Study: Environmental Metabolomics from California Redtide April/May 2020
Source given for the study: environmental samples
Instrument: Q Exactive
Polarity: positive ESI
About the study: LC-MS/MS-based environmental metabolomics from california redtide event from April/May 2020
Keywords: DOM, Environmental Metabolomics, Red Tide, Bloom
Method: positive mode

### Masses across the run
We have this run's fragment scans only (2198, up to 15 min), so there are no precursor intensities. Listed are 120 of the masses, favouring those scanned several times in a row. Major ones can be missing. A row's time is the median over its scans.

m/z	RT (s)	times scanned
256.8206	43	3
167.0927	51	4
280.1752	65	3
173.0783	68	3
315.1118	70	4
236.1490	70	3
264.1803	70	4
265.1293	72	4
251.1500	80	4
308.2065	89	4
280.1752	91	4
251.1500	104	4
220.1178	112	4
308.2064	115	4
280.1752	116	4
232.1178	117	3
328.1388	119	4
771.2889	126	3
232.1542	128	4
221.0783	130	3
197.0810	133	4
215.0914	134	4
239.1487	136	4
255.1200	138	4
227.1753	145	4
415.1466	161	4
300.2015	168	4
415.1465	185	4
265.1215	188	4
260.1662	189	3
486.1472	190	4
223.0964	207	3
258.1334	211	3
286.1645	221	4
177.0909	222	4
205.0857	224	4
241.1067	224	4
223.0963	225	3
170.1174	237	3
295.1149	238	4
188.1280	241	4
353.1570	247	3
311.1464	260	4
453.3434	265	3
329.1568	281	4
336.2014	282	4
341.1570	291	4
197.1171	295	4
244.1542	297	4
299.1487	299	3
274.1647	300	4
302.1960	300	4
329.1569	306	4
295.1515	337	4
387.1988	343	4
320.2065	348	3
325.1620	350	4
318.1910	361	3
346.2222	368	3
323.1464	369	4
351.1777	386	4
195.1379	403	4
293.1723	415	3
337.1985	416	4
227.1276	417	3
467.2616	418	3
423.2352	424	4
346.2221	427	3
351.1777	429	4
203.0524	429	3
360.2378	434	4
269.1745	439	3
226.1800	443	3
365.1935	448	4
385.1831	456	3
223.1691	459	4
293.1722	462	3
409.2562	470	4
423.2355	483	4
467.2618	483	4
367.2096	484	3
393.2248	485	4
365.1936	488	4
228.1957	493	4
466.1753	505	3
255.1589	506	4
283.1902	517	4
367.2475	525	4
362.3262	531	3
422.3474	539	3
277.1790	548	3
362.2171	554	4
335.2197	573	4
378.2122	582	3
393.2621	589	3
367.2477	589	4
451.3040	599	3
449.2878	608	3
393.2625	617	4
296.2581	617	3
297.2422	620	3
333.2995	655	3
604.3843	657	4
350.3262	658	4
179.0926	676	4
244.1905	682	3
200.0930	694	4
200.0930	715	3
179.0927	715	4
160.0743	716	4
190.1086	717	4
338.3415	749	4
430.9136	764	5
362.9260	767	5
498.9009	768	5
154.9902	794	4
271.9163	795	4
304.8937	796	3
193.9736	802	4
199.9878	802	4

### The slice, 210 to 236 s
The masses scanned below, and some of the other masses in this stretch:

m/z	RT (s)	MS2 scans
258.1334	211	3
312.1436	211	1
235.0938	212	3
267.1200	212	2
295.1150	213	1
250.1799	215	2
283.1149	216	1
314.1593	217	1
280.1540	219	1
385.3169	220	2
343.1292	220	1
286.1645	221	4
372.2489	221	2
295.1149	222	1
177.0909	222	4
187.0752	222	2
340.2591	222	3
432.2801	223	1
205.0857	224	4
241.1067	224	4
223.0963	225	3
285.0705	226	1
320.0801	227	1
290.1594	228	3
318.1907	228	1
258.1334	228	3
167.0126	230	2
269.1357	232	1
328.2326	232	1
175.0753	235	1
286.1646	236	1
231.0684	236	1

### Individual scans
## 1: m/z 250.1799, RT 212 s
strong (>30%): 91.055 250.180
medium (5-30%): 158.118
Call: Ion C15H24NO2+, likely [M]+ of C15H24NO2; structure open.
Fragment ions:
  250.180 precursor
  158.118 C8H16NO2+ (C7H8 lost)
  91.055 C7H7+
Ranked candidates:
  C[N+](C)(CCCCCC(=O)O)Cc1ccccc1 as [M]+ (in silico) 21%
  8-(benzylamino)octanoic acid, O=C(O)CCCCCCCNCc1ccccc1 as [M+H]+ 3%
  other 76%

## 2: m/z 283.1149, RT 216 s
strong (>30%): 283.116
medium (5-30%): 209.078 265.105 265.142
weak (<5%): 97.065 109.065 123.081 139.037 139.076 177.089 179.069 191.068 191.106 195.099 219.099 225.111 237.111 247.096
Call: Ion C12H20NaO6+, likely [M+Na]+ of C12H20O6; structure open.
Fragment ions:
  283.116 precursor
  265.105 C12H18NaO5+ (H2O lost)
  219.099 C11H16NaO3+ (CH2O2 + H2O lost)
  209.078 C9H14NaO4+ (C3H6O2 lost)
  195.099 C9H16NaO3+ (C3H4O3 lost)
  191.106 C12H15O2+
  191.068 C9H12NaO3+ (C3H8O3 lost)
  179.069 C8H12NaO3+
  177.089 C9H14NaO2+
  139.076 C8H11O2+
  139.037 C5H8NaO3+
  109.065 C7H9O+
  97.065 C6H9O+

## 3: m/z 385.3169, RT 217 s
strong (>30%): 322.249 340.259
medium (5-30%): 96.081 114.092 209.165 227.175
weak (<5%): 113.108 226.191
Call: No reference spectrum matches. No confident formula. Losses from the precursor: C2H7N to 340.259. Fragments with one fitting formula: 114.092 C6H12NO+, 96.081 C6H10N+.

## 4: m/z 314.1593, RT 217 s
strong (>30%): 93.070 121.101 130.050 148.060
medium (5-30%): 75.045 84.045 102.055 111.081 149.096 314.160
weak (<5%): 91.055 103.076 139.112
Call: C15H23NO6, [M+H]+, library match (level 2). SMILES CC(=CCNC(CCC(=O)O)C(=O)O)CCC=C(C)C(=O)O.
Fragment ions:
  314.160 precursor
  149.096 C10H13O+
  148.060 C5H10NO4+ (piece *NC(CCC(=O)O)C(=O)O)
  139.112 C9H15O+
  130.050 C5H8NO3+
  111.081 C7H11O+
  102.055 C4H8NO2+
  93.070 C7H9+
  91.055 C7H7+
  84.045 C4H6NO+
  75.045 C3H7O2+

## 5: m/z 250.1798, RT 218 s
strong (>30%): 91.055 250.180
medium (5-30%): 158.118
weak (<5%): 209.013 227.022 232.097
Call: Ion C15H24NO2+, likely [M]+ of C15H24NO2; structure open.
Fragment ions:
  250.180 precursor
  158.118 C8H16NO2+ (C7H8 lost)
  91.055 C7H7+
Ranked candidates:
  C[N+](C)(CCCCCC(=O)O)Cc1ccccc1 as [M]+ (in silico) 21%
  8-(benzylamino)octanoic acid, O=C(O)CCCCCCCNCc1ccccc1 as [M+H]+ 3%
  other 76%

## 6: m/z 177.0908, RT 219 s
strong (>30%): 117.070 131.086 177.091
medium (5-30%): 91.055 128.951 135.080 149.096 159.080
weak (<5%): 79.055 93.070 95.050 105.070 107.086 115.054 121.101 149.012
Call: The ion is C11H13O2+.
Fragment ions:
  177.091 precursor
  159.080 C11H11O+ (H2O lost)
  149.096 C10H13O+ (CO lost)
  135.080 C9H11O+ (C2H2O lost)
  131.086 C10H11+ (CH2O2 lost)
  117.070 C9H9+ (C2H4O2 lost)
  115.054 C9H7+ (C2H6O2 lost)
  107.086 C8H11+ (C3H2O2 lost)
  105.070 C8H9+ (C3H4O2 lost)
  95.050 C6H7O+ (C5H6O lost)
  93.070 C7H9+ (C4H4O2 lost)
  91.055 C7H7+ (C4H6O2 lost)
  79.055 C6H7+ (C5H6O2 lost)

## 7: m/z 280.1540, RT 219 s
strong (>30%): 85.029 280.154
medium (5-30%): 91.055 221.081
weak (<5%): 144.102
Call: The ion is C15H22NO4+. Class: Fatty Acyls.
Fragment ions:
  280.154 precursor
  221.081 C12H13O4+ (C3H9N lost)
  91.055 C7H7+
  85.029 C4H5O2+

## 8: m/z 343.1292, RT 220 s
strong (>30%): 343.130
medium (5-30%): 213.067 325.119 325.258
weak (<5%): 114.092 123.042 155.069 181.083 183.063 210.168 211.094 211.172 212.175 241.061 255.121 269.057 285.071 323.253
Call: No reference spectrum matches. No confident formula. Losses from the precursor: H2O to 325.119. Fragments with one fitting formula: 114.092 C6H12NO+.

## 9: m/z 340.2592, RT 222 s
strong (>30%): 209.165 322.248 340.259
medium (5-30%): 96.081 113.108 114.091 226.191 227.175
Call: The ion is C18H34N3O3+. Class: Lactams.
Fragment ions:
  340.259 precursor
  227.175 C12H23N2O2+
  226.191 C12H24N3O+
  209.165 C12H21N2O+
  114.091 C6H12NO+
  113.108 C6H13N2+
  96.081 C6H10N+

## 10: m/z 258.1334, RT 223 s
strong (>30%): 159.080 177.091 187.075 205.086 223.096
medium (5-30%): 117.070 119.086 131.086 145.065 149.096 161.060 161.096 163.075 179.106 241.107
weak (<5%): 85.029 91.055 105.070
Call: Ion C12H20NO5+, likely [M+NH4]+ of C12H16O5; structure open.
Fragment ions:
  241.107 C12H17O5+ (NH3 lost)
  223.096 C12H15O4+ (H2O + NH3 lost)
  205.086 C12H13O3+ (2 H2O + NH3 lost)
  187.075 C12H11O2+
  179.106 C11H15O2+ (CH5NO3 lost)
  177.091 C11H13O2+
  163.075 C10H11O2+
  161.096 C11H13O+
  161.060 C10H9O2+
  159.080 C11H11O+
  149.096 C10H13O+
  145.065 C10H9O+
  131.086 C10H11+
  119.086 C9H11+
  117.070 C9H9+
  85.029 C4H5O2+

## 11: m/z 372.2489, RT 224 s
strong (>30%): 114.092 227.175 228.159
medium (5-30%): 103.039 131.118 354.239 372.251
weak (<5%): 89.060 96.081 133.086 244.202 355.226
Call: Tentative composition C18H34N3O5+.
Fragment ions:
  372.251 precursor
  354.239 C18H32N3O4+ (H2O lost)
  244.202 C12H26N3O2+
  228.159 C12H22NO3+
  227.175 C12H23N2O2+
  131.118 C6H15N2O+
  114.092 C6H12NO+
  103.039 C4H7O3+

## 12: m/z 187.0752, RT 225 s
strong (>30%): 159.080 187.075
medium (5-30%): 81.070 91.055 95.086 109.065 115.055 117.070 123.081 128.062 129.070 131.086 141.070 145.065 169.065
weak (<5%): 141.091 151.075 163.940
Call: The ion is C12H11O2+.
Fragment ions:
  187.075 precursor
  169.065 C12H9O+ (H2O lost)
  159.080 C11H11O+ (CO lost)
  145.065 C10H9O+ (C2H2O lost)
  141.070 C11H9+ (CH2O2 lost)
  131.086 C10H11+ (C2O2 lost)
  129.070 C10H9+ (C2H2O2 lost)
  117.070 C9H9+ (C3H2O2 lost)
  115.055 C9H7+ (C3H4O2 lost)
  91.055 C7H7+ (C5H4O2 lost)

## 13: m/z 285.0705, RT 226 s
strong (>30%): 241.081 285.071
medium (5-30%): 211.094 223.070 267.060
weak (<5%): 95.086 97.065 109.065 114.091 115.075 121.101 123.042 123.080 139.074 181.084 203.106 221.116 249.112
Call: Appears at about the same time as scan 10, and together they fit one molecule, C12H16O5, as [M+NH4]+ there and [M+2Na-H]+ here. From this scan alone: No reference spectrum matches. No confident formula. Losses from the precursor: H2O to 267.060, CO2 to 241.081. Fragments with one fitting formula: 115.075 C6H11O2+, 97.065 C6H9O+.

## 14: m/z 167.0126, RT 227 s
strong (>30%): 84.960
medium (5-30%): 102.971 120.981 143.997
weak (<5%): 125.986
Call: Reads as inorganic or metal-containing ion.

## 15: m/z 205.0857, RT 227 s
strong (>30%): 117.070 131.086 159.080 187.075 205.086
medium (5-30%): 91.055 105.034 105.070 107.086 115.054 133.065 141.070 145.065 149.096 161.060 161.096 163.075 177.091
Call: Elutes with scan 10, and together they fit one molecule, C12H16O5, as [M+NH4]+ there and [M+H-2H2O]+ here. So this ion is probably C12H13O3+.
Fragment ions:
  205.086 precursor
  187.075 C12H11O2+ (H2O lost)
  177.091 C11H13O2+ (CO lost)
  163.075 C10H11O2+ (C2H2O lost)
  161.096 C11H13O+ (CO2 lost)
  161.060 C10H9O2+ (C2H4O lost)
  159.080 C11H11O+ (CH2O2 lost)
  149.096 C10H13O+ (C2O2 lost)
  145.065 C10H9O+ (C2H4O2 lost)
  141.070 C11H9+ (CH2O2 + H2O lost)
  133.065 C9H9O+ (C3H4O2 lost)
  131.086 C10H11+ (C2H2O3 lost)
  117.070 C9H9+ (C3H4O3 lost)
  115.054 C9H7+ (C3H6O3 lost)
  107.086 C8H11+ (C4H2O3 lost)
  105.070 C8H9+
  105.034 C7H5O+
  91.055 C7H7+

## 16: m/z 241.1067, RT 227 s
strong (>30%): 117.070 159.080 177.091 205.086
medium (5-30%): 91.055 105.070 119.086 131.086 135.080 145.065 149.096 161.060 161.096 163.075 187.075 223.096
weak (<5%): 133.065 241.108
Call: Comes out with scan 10, and together they fit one molecule, C12H16O5, as [M+NH4]+ there and [M+H]+ here. The ion is then C12H17O5+.
Fragment ions:
  241.108 precursor
  223.096 C12H15O4+ (H2O lost)
  205.086 C12H13O3+ (2 H2O lost)
  187.075 C12H11O2+ (3 H2O lost)
  177.091 C11H13O2+ (CH2O2 + H2O lost)
  163.075 C10H11O2+ (C2H6O3 lost)
  161.096 C11H13O+ (CH4O4 lost)
  161.060 C10H9O2+
  159.080 C11H11O+
  149.096 C10H13O+ (C2H4O4 lost)
  145.065 C10H9O+
  135.080 C9H11O+
  133.065 C9H9O+
  131.086 C10H11+
  119.086 C9H11+
  117.070 C9H9+
  105.070 C8H9+
  91.055 C7H7+

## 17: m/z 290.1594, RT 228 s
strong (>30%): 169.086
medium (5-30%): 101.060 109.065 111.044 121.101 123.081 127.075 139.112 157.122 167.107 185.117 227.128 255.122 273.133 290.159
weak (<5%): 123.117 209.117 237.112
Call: The ion is C13H24NO6+.
Fragment ions:
  290.159 precursor
  273.133 C13H21O6+ (NH3 lost)
  255.122 C13H19O5+ (H2O + NH3 lost)
  237.112 C13H17O4+ (2 H2O + NH3 lost)
  227.128 C12H19O4+ (CH5NO2 lost)
  185.117 C10H17O3+
  169.086 C9H13O3+
  167.107 C10H15O2+
  157.122 C9H17O2+
  139.112 C9H15O+
  127.075 C7H11O2+
  111.044 C6H7O2+
  109.065 C7H9O+
  101.060 C5H9O2+

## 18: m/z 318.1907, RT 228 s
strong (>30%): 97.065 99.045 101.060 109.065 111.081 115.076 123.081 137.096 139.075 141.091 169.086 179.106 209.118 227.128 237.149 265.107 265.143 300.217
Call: Ion C15H28NO6+, likely [M+NH4]+ of C15H24O6; structure open.
Fragment ions:
  265.143 C15H21O4+ (2 H2O + NH3 lost)
  237.149 C14H21O3+
  227.128 C12H19O4+ (C3H9NO2 lost)
  209.118 C12H17O3+
  169.086 C9H13O3+
  141.091 C8H13O2+
  139.075 C8H11O2+
  115.076 C6H11O2+
  111.081 C7H11O+
  109.065 C7H9O+
  101.060 C5H9O2+
  99.045 C5H7O2+
  97.065 C6H9O+

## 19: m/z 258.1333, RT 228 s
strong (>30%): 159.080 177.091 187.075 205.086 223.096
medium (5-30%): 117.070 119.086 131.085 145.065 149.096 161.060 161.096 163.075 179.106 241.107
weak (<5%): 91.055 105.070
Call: Ion C12H20NO5+, likely [M+NH4]+ of C12H16O5; structure open.
Fragment ions:
  223.096 C12H15O4+ (H2O + NH3 lost)
  205.086 C12H13O3+ (2 H2O + NH3 lost)
  187.075 C12H11O2+
  179.106 C11H15O2+ (CH5NO3 lost)
  177.091 C11H13O2+
  163.075 C10H11O2+
  161.096 C11H13O+
  161.060 C10H9O2+
  159.080 C11H11O+
  149.096 C10H13O+
  145.065 C10H9O+
  131.085 C10H11+
  119.086 C9H11+
  117.070 C9H9+
  91.055 C7H7+

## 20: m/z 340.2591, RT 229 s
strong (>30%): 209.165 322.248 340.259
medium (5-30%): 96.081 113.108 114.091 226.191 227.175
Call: The ion is C18H34N3O3+. Class: Lactams.
Fragment ions:
  340.259 precursor
  227.175 C12H23N2O2+
  226.191 C12H24N3O+
  209.165 C12H21N2O+
  114.091 C6H12NO+
  113.108 C6H13N2+
  96.081 C6H10N+

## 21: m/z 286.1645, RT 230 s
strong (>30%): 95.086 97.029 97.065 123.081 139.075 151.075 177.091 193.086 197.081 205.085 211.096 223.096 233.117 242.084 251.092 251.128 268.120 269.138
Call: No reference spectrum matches. No confident formula. Losses from the precursor: NH3 to 269.138, H2O + NH3 to 251.128. Fragments with one fitting formula: 97.029 C5H5O2+, 95.086 C7H11+.

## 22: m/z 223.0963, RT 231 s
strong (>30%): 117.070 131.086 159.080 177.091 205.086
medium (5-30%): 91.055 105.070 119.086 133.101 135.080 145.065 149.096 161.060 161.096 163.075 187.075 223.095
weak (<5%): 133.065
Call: Comes out with scan 10, and together they fit one molecule, C12H16O5, as [M+NH4]+ there and [M+H-H2O]+ here. The ion is then C12H15O4+.
Fragment ions:
  223.095 precursor
  205.086 C12H13O3+ (H2O lost)
  187.075 C12H11O2+ (2 H2O lost)
  177.091 C11H13O2+ (CH2O2 lost)
  163.075 C10H11O2+ (C2H4O2 lost)
  161.096 C11H13O+ (CH2O3 lost)
  161.060 C10H9O2+ (C2H6O2 lost)
  159.080 C11H11O+ (CH2O2 + H2O lost)
  149.096 C10H13O+ (C2H2O3 lost)
  145.065 C10H9O+ (C2H6O3 lost)
  135.080 C9H11O+ (C3H4O3 lost)
  133.101 C10H13+ (C2H2O4 lost)
  133.065 C9H9O+ (C3H6O3 lost)
  131.086 C10H11+ (C2H4O4 lost)
  119.086 C9H11+
  117.070 C9H9+
  105.070 C8H9+
  91.055 C7H7+

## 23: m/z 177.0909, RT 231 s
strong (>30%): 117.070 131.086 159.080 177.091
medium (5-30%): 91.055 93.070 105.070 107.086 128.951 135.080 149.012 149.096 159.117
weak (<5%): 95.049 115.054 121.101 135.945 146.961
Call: The ion is C11H13O2+.
Fragment ions:
  177.091 precursor
  159.080 C11H11O+ (H2O lost)
  149.096 C10H13O+ (CO lost)
  135.080 C9H11O+ (C2H2O lost)
  131.086 C10H11+ (CH2O2 lost)
  117.070 C9H9+ (C2H4O2 lost)
  115.054 C9H7+ (C2H6O2 lost)
  107.086 C8H11+ (C3H2O2 lost)
  105.070 C8H9+ (C3H4O2 lost)
  95.049 C6H7O+ (C5H6O lost)
  93.070 C7H9+ (C4H4O2 lost)
  91.055 C7H7+ (C4H6O2 lost)

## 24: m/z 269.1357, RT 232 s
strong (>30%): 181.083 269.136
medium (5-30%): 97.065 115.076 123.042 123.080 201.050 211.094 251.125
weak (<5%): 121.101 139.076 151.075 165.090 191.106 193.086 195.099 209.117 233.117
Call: Ion C12H22NaO5+, likely [M+Na]+ of C12H22O5; structure open.
Fragment ions:
  269.136 precursor
  251.125 C12H20NaO4+ (H2O lost)
  211.094 C9H16NaO4+ (C3H6O lost)
  209.117 C12H17O3+
  195.099 C9H16NaO3+ (C3H6O2 lost)
  181.083 C8H14NaO3+ (C4H8O2 lost)
  151.075 C9H11O2+
  139.076 C8H11O2+
  123.042 C5H8NaO2+
  115.076 C6H11O2+
  97.065 C6H9O+

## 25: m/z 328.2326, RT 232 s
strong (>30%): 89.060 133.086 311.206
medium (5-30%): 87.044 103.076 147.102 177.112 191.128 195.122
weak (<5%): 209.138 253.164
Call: Ion C14H34NO7+, likely [M+NH4]+ of C14H30O7; structure open. Class: Organooxygen compounds.
Fragment ions:
  177.112 C8H17O4+
  147.102 C7H15O3+
  133.086 C6H13O3+
  103.076 C5H11O2+
  89.060 C4H9O2+
  87.044 C4H7O2+
Ranked candidates for C14H30O7 [M+NH4]+:
  OCCCOCCOCCOCCOCCOCCCO 10%
  OCCCOCCCOCCOCCOCCOCCO (in silico) 5%
  CC(O)COC(C)COCCOCCOCCOCCO (in silico) 4%
  other 81%

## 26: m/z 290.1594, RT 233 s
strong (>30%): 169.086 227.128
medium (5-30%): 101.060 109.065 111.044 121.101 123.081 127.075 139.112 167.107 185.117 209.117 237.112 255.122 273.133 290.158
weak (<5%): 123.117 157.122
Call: The ion is C13H24NO6+.
Fragment ions:
  290.158 precursor
  273.133 C13H21O6+ (NH3 lost)
  255.122 C13H19O5+ (H2O + NH3 lost)
  237.112 C13H17O4+ (2 H2O + NH3 lost)
  227.128 C12H19O4+ (CH5NO2 lost)
  209.117 C12H17O3+
  185.117 C10H17O3+
  169.086 C9H13O3+
  167.107 C10H15O2+
  157.122 C9H17O2+
  139.112 C9H15O+
  127.075 C7H11O2+
  111.044 C6H7O2+
  109.065 C7H9O+
  101.060 C5H9O2+

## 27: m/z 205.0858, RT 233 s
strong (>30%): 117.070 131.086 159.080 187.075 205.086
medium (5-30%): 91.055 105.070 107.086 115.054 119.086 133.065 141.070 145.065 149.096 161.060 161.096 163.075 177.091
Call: Comes out with scan 10, and the two masses fit one molecule, C12H16O5, as [M+NH4]+ there and [M+H-2H2O]+ here. So this ion is probably C12H13O3+.
Fragment ions:
  205.086 precursor
  187.075 C12H11O2+ (H2O lost)
  177.091 C11H13O2+ (CO lost)
  163.075 C10H11O2+ (C2H2O lost)
  161.096 C11H13O+ (CO2 lost)
  161.060 C10H9O2+ (C2H4O lost)
  159.080 C11H11O+ (CH2O2 lost)
  149.096 C10H13O+ (C2O2 lost)
  145.065 C10H9O+ (C2H4O2 lost)
  141.070 C11H9+ (CH2O2 + H2O lost)
  133.065 C9H9O+ (C3H4O2 lost)
  131.086 C10H11+ (C2H2O3 lost)
  119.086 C9H11+ (C3H2O3 lost)
  117.070 C9H9+ (C3H4O3 lost)
  115.054 C9H7+ (C3H6O3 lost)
  107.086 C8H11+ (C4H2O3 lost)
  105.070 C8H9+
  91.055 C7H7+

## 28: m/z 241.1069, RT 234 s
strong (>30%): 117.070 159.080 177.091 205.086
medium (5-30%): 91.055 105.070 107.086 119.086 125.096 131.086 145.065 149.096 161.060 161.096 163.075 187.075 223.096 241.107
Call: Comes out with scan 10, and the two masses fit one molecule, C12H16O5, as [M+NH4]+ there and [M+H]+ here. That would make the ion C12H17O5+.
Fragment ions:
  241.107 precursor
  223.096 C12H15O4+ (H2O lost)
  205.086 C12H13O3+ (2 H2O lost)
  187.075 C12H11O2+ (3 H2O lost)
  177.091 C11H13O2+ (CH2O2 + H2O lost)
  163.075 C10H11O2+ (C2H6O3 lost)
  161.096 C11H13O+ (CH4O4 lost)
  161.060 C10H9O2+
  159.080 C11H11O+
  149.096 C10H13O+ (C2H4O4 lost)
  145.065 C10H9O+
  131.086 C10H11+
  125.096 C8H13O+
  119.086 C9H11+
  117.070 C9H9+
  107.086 C8H11+
  105.070 C8H9+
  91.055 C7H7+

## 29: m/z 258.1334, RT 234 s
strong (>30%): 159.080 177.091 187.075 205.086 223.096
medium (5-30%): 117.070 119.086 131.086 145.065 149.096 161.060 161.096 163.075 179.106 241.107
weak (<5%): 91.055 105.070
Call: Ion C12H20NO5+, likely [M+NH4]+ of C12H16O5; structure open.
Fragment ions:
  241.107 C12H17O5+ (NH3 lost)
  223.096 C12H15O4+ (H2O + NH3 lost)
  205.086 C12H13O3+ (2 H2O + NH3 lost)
  187.075 C12H11O2+
  179.106 C11H15O2+ (CH5NO3 lost)
  177.091 C11H13O2+
  163.075 C10H11O2+
  161.096 C11H13O+
  161.060 C10H9O2+
  159.080 C11H11O+
  149.096 C10H13O+
  145.065 C10H9O+
  131.086 C10H11+
  119.086 C9H11+
  117.070 C9H9+
  91.055 C7H7+

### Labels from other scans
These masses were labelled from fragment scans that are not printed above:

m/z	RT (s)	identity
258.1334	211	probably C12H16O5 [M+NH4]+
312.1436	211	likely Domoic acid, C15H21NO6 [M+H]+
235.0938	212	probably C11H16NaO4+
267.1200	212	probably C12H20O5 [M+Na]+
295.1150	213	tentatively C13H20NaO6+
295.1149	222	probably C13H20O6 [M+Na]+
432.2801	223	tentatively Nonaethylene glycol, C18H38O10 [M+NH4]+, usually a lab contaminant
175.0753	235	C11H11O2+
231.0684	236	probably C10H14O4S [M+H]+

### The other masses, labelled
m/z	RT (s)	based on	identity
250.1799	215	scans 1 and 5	probably C15H24NO2 [M]+
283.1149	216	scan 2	probably C12H20O6 [M+Na]+
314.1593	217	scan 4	putatively CC(=CCNC(CCC(=O)O)C(=O)O)CCC=C(C)C(=O)O, C15H23NO6 [M+H]+
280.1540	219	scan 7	C15H22NO4+
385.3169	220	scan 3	no label
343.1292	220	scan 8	no label
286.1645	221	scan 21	no label
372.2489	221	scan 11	tentatively C18H34N3O5+
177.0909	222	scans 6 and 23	C11H13O2+
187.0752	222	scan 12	C12H11O2+
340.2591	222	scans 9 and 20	C18H34N3O3+
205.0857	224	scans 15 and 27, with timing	probably [M+H-2H2O]+ of the molecule that gives 241.1067 (C12H16O5)
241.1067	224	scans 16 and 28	probably C12H16O5 [M+H]+
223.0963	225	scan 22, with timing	probably [M+H-H2O]+ of the molecule that gives 241.1067 (C12H16O5)
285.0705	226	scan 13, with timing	probably [M+2Na-H]+ of the molecule that gives 241.1067 (C12H16O5)
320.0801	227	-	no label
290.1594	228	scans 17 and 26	C13H24NO6+
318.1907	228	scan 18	probably C15H24O6 [M+NH4]+
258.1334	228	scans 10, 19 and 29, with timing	probably [M+NH4]+ of the molecule that gives 241.1067 (C12H16O5)
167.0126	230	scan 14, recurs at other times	probably an inorganic or metal-containing ion (perhaps background, or a peak's tail)
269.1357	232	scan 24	probably C12H22O5 [M+Na]+
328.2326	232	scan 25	probably C14H30O7 [M+NH4]+
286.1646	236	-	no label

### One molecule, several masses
- At 224 s, 5 masses probably come from one molecule, C12H16O5: 241.1067 [M+H]+, 258.1334 [M+NH4]+, 223.0963 [M+H-H2O]+, 205.0857 [M+H-2H2O]+ and 285.0705 [M+2Na-H]+.